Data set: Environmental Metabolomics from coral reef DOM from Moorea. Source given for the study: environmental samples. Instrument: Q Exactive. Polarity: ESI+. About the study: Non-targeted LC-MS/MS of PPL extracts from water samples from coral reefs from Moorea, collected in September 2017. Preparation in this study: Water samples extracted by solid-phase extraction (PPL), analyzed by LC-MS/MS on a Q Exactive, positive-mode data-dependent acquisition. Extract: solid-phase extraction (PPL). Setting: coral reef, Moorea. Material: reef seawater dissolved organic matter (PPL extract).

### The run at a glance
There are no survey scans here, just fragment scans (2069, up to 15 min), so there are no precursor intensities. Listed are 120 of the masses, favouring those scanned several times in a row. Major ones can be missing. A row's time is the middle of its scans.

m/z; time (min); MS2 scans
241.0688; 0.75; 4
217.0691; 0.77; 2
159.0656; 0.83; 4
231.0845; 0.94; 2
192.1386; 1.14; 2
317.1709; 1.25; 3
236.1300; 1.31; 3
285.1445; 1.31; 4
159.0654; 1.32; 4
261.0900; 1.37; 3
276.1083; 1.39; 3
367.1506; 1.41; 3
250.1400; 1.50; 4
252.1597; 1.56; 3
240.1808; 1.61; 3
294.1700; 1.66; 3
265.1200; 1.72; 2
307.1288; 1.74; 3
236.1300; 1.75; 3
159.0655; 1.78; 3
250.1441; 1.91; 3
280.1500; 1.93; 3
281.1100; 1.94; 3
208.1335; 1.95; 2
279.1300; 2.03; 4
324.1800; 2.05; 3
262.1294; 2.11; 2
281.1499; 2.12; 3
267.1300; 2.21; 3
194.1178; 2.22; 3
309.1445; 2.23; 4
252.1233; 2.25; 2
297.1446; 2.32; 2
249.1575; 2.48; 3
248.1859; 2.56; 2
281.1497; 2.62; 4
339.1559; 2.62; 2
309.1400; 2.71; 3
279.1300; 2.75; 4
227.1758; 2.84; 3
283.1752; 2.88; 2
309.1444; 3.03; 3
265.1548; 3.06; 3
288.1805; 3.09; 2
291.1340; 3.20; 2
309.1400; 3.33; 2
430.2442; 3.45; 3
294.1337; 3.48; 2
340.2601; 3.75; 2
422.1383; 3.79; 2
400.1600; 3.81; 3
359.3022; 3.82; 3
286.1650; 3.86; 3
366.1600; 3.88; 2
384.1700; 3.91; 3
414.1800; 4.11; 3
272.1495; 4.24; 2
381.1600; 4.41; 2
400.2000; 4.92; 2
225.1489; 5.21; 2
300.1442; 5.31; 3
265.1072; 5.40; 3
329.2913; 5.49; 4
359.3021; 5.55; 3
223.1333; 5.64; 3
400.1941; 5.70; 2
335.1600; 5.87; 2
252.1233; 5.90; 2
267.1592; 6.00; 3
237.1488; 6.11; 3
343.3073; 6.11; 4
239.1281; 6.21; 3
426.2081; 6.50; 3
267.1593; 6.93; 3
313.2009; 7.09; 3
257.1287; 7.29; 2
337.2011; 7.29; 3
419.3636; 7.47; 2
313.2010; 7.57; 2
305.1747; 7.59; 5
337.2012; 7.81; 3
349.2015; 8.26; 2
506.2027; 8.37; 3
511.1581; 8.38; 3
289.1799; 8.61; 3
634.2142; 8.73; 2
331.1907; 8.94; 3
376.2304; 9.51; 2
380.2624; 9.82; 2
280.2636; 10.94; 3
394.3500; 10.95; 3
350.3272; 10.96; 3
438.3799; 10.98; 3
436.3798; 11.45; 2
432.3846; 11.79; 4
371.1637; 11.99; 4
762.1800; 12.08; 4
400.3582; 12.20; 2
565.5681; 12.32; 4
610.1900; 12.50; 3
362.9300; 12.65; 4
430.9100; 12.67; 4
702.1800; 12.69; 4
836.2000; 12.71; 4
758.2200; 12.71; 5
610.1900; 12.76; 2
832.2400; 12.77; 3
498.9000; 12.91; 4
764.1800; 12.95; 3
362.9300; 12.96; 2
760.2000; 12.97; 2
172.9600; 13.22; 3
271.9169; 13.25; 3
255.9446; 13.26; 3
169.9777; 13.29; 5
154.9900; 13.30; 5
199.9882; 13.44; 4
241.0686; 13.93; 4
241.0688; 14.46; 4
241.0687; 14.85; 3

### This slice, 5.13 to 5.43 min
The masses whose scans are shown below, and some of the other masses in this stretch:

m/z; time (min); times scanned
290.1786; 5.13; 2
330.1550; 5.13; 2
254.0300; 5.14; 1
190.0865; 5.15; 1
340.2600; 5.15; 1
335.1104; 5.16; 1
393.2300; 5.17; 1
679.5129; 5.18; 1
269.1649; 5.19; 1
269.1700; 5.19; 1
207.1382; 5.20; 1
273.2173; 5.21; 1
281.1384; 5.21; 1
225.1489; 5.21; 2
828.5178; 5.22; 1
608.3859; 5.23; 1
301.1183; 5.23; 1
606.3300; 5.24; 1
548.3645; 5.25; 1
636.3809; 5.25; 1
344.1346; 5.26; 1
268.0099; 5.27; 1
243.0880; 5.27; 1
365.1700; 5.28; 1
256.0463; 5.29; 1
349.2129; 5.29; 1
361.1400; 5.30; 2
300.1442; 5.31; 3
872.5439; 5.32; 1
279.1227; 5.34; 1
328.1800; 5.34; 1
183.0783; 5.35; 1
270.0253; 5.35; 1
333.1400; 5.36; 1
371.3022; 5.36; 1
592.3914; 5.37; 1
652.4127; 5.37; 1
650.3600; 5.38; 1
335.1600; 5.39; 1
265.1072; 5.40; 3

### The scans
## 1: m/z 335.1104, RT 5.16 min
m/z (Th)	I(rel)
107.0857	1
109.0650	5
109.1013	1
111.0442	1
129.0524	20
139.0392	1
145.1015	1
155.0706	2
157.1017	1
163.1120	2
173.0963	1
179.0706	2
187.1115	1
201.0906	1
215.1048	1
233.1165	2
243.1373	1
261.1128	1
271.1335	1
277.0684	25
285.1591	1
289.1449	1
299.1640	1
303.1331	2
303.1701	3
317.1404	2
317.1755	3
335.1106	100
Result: Fragments: 277.0684 C12H14NaO6+, 179.0706 C10H11O3+, 129.0524 C4H10NaO3+, 109.0650 C7H9O+. Ion C15H20NaO7+, likely [M+Na]+ of C15H20O7; structure open. Estimated probability 0.94.

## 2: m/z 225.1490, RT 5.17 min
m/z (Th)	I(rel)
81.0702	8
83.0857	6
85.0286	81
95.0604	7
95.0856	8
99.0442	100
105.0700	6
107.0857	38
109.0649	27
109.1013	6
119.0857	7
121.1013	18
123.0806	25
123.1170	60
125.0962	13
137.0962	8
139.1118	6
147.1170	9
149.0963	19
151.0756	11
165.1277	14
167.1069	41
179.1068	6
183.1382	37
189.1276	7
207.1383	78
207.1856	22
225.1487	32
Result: The ion is C13H21O3+. Estimated probability 1.00.

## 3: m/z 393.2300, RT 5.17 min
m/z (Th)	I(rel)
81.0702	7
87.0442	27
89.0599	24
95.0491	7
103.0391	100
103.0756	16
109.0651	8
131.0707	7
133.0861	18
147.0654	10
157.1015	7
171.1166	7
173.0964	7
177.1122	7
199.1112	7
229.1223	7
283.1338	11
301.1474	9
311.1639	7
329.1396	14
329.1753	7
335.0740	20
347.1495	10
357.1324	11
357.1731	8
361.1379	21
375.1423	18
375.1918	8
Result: Fragments with one fitting formula: 133.0861 C6H13O3+, 103.0756 C5H11O2+, 103.0391 C4H7O3+, 89.0599 C4H9O2+, 87.0442 C4H7O2+. Possible markers: 133.0861 (polyethylene glycol unit), 89.0599 (polyethylene glycol unit).

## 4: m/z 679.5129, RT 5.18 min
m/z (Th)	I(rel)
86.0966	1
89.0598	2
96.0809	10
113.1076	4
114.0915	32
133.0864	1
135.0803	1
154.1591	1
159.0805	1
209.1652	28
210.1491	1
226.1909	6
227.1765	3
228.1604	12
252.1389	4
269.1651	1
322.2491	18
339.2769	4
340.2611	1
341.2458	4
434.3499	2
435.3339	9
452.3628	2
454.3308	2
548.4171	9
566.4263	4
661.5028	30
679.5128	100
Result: Precursor loses H2O to 661.5028. Best ion formula, uncertain: C36H67N6O6+. A better scan would help confirm this. Estimated probability 0.70.

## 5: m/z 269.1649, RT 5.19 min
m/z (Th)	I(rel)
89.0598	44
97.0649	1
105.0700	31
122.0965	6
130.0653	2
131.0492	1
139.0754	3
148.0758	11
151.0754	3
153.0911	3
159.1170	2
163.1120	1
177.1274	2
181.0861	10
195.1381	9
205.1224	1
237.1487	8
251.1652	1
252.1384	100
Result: Precursor loses NH3 to 252.1384. Assigned ions: 252.1384 C17H18NO+, 148.0758 C9H10NO+, 122.0965 C8H12N+, 105.0700 C8H9+. [M+H]+ of C17H20N2O, probably 2-(2-aminoethyl)-N-(2-phenylethyl)benzamide, NCCc1ccccc1C(=O)NCCc1ccccc1. Estimated probability 0.72.
Chance of each structure for C17H20N2O [M+H]+: 2-(2-aminoethyl)-N-(2-phenylethyl)benzamide, NCCc1ccccc1C(=O)NCCc1ccccc1 (0.72) | not listed (0.28)

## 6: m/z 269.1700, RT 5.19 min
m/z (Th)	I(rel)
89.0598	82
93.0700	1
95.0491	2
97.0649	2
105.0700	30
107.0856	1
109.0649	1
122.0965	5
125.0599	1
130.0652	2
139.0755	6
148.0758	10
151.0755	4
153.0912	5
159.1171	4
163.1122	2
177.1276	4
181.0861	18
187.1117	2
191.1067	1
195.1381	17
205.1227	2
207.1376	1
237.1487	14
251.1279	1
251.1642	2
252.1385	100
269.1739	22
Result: Fragments with one fitting formula: 122.0965 C8H12N+, 105.0700 C8H9+, 89.0598 C4H9O2+. Possible markers: 89.0598 (polyethylene glycol unit).

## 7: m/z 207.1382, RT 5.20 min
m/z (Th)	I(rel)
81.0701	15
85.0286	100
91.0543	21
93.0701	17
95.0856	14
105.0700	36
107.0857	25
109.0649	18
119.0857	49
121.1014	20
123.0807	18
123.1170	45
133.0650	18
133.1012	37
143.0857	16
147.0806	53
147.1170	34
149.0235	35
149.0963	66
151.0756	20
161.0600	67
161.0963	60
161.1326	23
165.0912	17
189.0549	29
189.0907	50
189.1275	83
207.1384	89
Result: The ion is C13H19O2+. Estimated probability 0.99.
Chance of each structure for C13H18O2 [M+H]+: CC1=C(C(=O)C=CCO)C(C)(C)CC=C1 (0.16) | CC(=O)C=C(O)C1=C(C)C=CCC1(C)C (0.09) | not listed (0.75)

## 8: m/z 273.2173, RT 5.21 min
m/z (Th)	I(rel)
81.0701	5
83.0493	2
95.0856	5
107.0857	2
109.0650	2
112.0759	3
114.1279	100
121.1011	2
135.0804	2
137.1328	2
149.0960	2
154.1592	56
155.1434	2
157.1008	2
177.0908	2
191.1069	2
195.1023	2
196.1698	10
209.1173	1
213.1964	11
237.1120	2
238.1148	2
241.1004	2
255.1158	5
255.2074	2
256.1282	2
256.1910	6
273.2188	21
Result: Ion C14H29N2O3+, likely [M+H]+ of C14H28N2O3; structure open. Estimated probability 0.92. Likely class: Carboxylic acids and derivatives.

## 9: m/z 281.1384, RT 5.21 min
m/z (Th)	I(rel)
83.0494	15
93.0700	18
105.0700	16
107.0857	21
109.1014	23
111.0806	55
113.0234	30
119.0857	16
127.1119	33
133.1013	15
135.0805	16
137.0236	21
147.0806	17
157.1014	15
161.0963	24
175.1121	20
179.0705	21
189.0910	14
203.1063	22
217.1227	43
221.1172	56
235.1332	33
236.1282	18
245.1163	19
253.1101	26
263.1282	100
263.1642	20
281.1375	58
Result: Level 4: C15H21O5+.

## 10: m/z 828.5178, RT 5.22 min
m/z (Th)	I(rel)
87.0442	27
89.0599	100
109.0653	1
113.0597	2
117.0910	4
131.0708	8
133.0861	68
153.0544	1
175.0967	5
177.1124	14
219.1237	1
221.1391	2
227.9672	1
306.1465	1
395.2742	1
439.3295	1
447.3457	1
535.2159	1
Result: Assigned product ions: 133.0861 C6H13O3+, 89.0599 C4H9O2+, 87.0442 C4H7O2+. [M+NH4]+ of C36H74O19, probably OCCOCCOCCOCCOCCOCCOCCOCCOCCOCCOCCOCCOCCOCCOCCOCCOCCOCCO. Estimated probability 0.70. Likely class: Organooxygen compounds.
Chance of each structure for C36H74O19 [M+NH4]+: OCCOCCOCCOCCOCCOCCOCCOCCOCCOCCOCCOCCOCCOCCOCCOCCOCCOCCO (0.70) | not listed (0.30)

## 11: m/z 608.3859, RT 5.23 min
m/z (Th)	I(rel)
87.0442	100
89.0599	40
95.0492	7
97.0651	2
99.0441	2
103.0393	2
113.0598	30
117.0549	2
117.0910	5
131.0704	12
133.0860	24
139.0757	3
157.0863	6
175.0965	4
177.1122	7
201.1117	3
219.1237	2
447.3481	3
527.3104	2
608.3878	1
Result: Peaks explained: 133.0860 C6H13O3+, 131.0704 C6H11O3+, 113.0598 C6H9O2+, 95.0492 C6H7O+, 89.0599 C4H9O2+, 87.0442 C4H7O2+. [M+NH4]+ of C26H54O14, probably HO-PEG13-OH, OCCOCCOCCOCCOCCOCCOCCOCCOCCOCCOCCOCCOCCO. Estimated probability 0.79. Likely class: Organooxygen compounds.
Chance of each structure for C26H54O14 [M+NH4]+: HO-PEG13-OH, OCCOCCOCCOCCOCCOCCOCCOCCOCCOCCOCCOCCOCCO (0.79) | not listed (0.21)

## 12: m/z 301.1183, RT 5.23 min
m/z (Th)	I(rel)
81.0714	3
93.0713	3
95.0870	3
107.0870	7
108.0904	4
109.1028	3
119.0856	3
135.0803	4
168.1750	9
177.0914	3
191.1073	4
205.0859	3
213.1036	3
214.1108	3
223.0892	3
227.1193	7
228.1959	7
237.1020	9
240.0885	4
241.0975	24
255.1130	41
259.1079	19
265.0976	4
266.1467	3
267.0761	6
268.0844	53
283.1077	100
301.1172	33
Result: Fragments: 283.1077 C16H15N2O3+, 255.1130 C15H15N2O2+. The ion is C16H17N2O4+. Estimated probability 0.91.

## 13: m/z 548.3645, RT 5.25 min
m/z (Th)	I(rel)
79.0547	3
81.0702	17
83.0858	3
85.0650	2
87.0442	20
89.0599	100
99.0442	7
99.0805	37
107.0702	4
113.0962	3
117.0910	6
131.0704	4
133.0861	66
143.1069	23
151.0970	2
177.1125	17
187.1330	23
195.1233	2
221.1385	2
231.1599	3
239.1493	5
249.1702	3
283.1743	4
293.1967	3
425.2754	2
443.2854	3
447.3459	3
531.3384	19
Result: Fragment formulas: 133.0861 C6H13O3+, 99.0805 C6H11O+, 89.0599 C4H9O2+. Ion C24H54NO12+, likely [M+NH4]+ of C24H50O12; structure open. Estimated probability 0.99.

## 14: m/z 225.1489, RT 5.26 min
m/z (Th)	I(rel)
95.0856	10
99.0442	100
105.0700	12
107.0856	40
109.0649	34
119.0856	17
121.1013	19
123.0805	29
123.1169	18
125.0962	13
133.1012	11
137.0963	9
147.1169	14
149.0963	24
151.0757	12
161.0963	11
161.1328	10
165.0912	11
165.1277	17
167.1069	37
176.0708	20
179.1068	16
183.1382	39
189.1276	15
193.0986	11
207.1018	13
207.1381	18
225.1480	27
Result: Fragment formulas: 183.1382 C11H19O2+, 107.0856 C8H11+, 99.0442 C5H7O2+. The ion is C13H21O3+. Estimated probability 1.00.

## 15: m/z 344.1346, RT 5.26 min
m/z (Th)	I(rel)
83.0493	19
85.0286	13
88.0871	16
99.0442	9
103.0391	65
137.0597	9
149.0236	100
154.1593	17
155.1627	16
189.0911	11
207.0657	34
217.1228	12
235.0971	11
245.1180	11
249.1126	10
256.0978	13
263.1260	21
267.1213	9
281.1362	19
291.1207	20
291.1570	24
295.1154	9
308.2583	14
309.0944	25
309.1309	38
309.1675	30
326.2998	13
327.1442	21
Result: Best ion formula, uncertain: C15H22NO8+.

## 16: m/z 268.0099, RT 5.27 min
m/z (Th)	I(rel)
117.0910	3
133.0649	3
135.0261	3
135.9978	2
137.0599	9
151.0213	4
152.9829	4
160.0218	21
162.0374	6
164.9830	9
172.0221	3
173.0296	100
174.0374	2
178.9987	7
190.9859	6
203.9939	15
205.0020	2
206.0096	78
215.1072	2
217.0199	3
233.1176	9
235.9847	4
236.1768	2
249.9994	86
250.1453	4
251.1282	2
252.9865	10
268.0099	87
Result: Ion C11H10NO3S2+, likely [M+H]+ of C11H9NO3S2; structure open. Estimated probability 0.97.

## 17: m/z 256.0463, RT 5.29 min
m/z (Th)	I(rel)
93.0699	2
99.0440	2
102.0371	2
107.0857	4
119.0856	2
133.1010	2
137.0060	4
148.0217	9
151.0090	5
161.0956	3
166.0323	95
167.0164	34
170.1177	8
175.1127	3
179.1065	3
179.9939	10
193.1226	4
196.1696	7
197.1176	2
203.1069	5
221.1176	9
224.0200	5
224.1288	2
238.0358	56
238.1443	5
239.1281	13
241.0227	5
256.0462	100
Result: Precursor loses H2O to 238.0358. Fragment formulas: 238.0358 C11H12NOS2+, 167.0164 C8H7O2S+, 166.0323 C8H8NOS+. Best ion formula, uncertain: C11H14NO2S2+. Estimated probability 0.57.
Chance of each structure for C11H13NO2S2 [M+H]+: COc1ccc(N2CC(O)CSC2=S)cc1 (in silico) (0.11) | not listed (0.89)

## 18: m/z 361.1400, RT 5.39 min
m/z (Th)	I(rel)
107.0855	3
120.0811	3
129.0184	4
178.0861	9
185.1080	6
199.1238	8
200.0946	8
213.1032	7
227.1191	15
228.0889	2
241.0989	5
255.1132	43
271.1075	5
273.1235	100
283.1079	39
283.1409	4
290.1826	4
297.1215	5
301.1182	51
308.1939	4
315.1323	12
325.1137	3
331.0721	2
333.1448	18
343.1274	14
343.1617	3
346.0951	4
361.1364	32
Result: Fragment formulas: 301.1182 C16H17N2O4+, 273.1235 C15H17N2O3+. Ion C18H21N2O6+, likely [M+H]+ of C18H20N2O6; structure open. Estimated probability 0.95.
Chance of each structure for C18H20N2O6 [M+H]+: CC1=C(CCC(=O)O)C(=Cc2[nH]c(C=O)c(C)c2CCC(=O)O)NC1=O (in silico) (0.09) | Cc1c(-c2[nH]c(C=O)c(CCC(=O)O)c2C)[nH]c(C=O)c1CCC(=O)O (in silico) (0.03) | Cc1c(C=O)[nH]c(-c2[nH]c(C=O)c(C)c2CCC(=O)O)c1CCC(=O)O (in silico) (0.03) | not listed (0.85)

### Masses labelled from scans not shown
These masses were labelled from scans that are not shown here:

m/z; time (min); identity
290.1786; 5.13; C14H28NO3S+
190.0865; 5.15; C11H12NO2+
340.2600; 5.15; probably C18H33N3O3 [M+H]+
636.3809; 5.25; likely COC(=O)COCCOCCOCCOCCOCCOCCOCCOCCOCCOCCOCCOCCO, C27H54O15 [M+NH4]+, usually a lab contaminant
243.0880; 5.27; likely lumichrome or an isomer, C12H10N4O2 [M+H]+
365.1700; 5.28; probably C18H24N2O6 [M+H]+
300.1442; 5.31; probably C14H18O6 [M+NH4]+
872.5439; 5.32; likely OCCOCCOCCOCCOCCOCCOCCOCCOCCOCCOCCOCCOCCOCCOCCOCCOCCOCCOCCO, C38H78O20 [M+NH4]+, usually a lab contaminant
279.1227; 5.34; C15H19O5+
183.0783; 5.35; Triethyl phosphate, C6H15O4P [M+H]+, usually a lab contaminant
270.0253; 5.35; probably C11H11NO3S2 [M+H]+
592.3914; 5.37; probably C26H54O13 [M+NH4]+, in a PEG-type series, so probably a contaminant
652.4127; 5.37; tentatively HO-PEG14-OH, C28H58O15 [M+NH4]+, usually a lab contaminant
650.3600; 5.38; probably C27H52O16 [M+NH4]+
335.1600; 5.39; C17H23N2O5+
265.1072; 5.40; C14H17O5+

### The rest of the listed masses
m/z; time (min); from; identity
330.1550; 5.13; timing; probably [M+NH4]+ of the molecule that gives 335.1104 (C15H20O7)
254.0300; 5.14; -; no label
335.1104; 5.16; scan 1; probably C15H20O7 [M+Na]+
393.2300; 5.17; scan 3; no label
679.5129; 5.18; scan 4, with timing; probably [2M+H]+ of the molecule that gives 340.2600 (C18H33N3O3)
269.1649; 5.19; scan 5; likely 2-(2-aminoethyl)-N-(2-phenylethyl)benzamide, C17H20N2O [M+H]+
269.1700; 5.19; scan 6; no label
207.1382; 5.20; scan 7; C13H19O2+
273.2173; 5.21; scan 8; probably C14H28N2O3 [M+H]+
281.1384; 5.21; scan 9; C15H21O5+
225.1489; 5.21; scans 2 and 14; C13H21O3+
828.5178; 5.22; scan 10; likely OCCOCCOCCOCCOCCOCCOCCOCCOCCOCCOCCOCCOCCOCCOCCOCCOCCOCCO, C36H74O19 [M+NH4]+, usually a lab contaminant
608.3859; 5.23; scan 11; likely HO-PEG13-OH, C26H54O14 [M+NH4]+, usually a lab contaminant
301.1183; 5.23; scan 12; C16H17N2O4+
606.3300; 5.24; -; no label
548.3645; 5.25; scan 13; probably C24H50O12 [M+NH4]+, in a PEG-type series, so probably a contaminant
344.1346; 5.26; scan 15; tentatively C15H22NO8+
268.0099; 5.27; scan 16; probably C11H9NO3S2 [M+H]+
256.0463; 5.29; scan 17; tentatively C11H14NO2S2+
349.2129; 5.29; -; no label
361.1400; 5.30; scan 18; probably C18H20N2O6 [M+H]+
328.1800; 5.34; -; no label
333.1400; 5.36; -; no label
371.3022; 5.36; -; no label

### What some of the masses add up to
- At 5.15 min, 2 masses probably come from one molecule, C18H33N3O3: 340.2600 [M+H]+ and 679.5129 [2M+H]+.
- At 5.16 min, 2 masses probably come from one molecule, C15H20O7: 335.1104 [M+Na]+ and 330.1550 [M+NH4]+.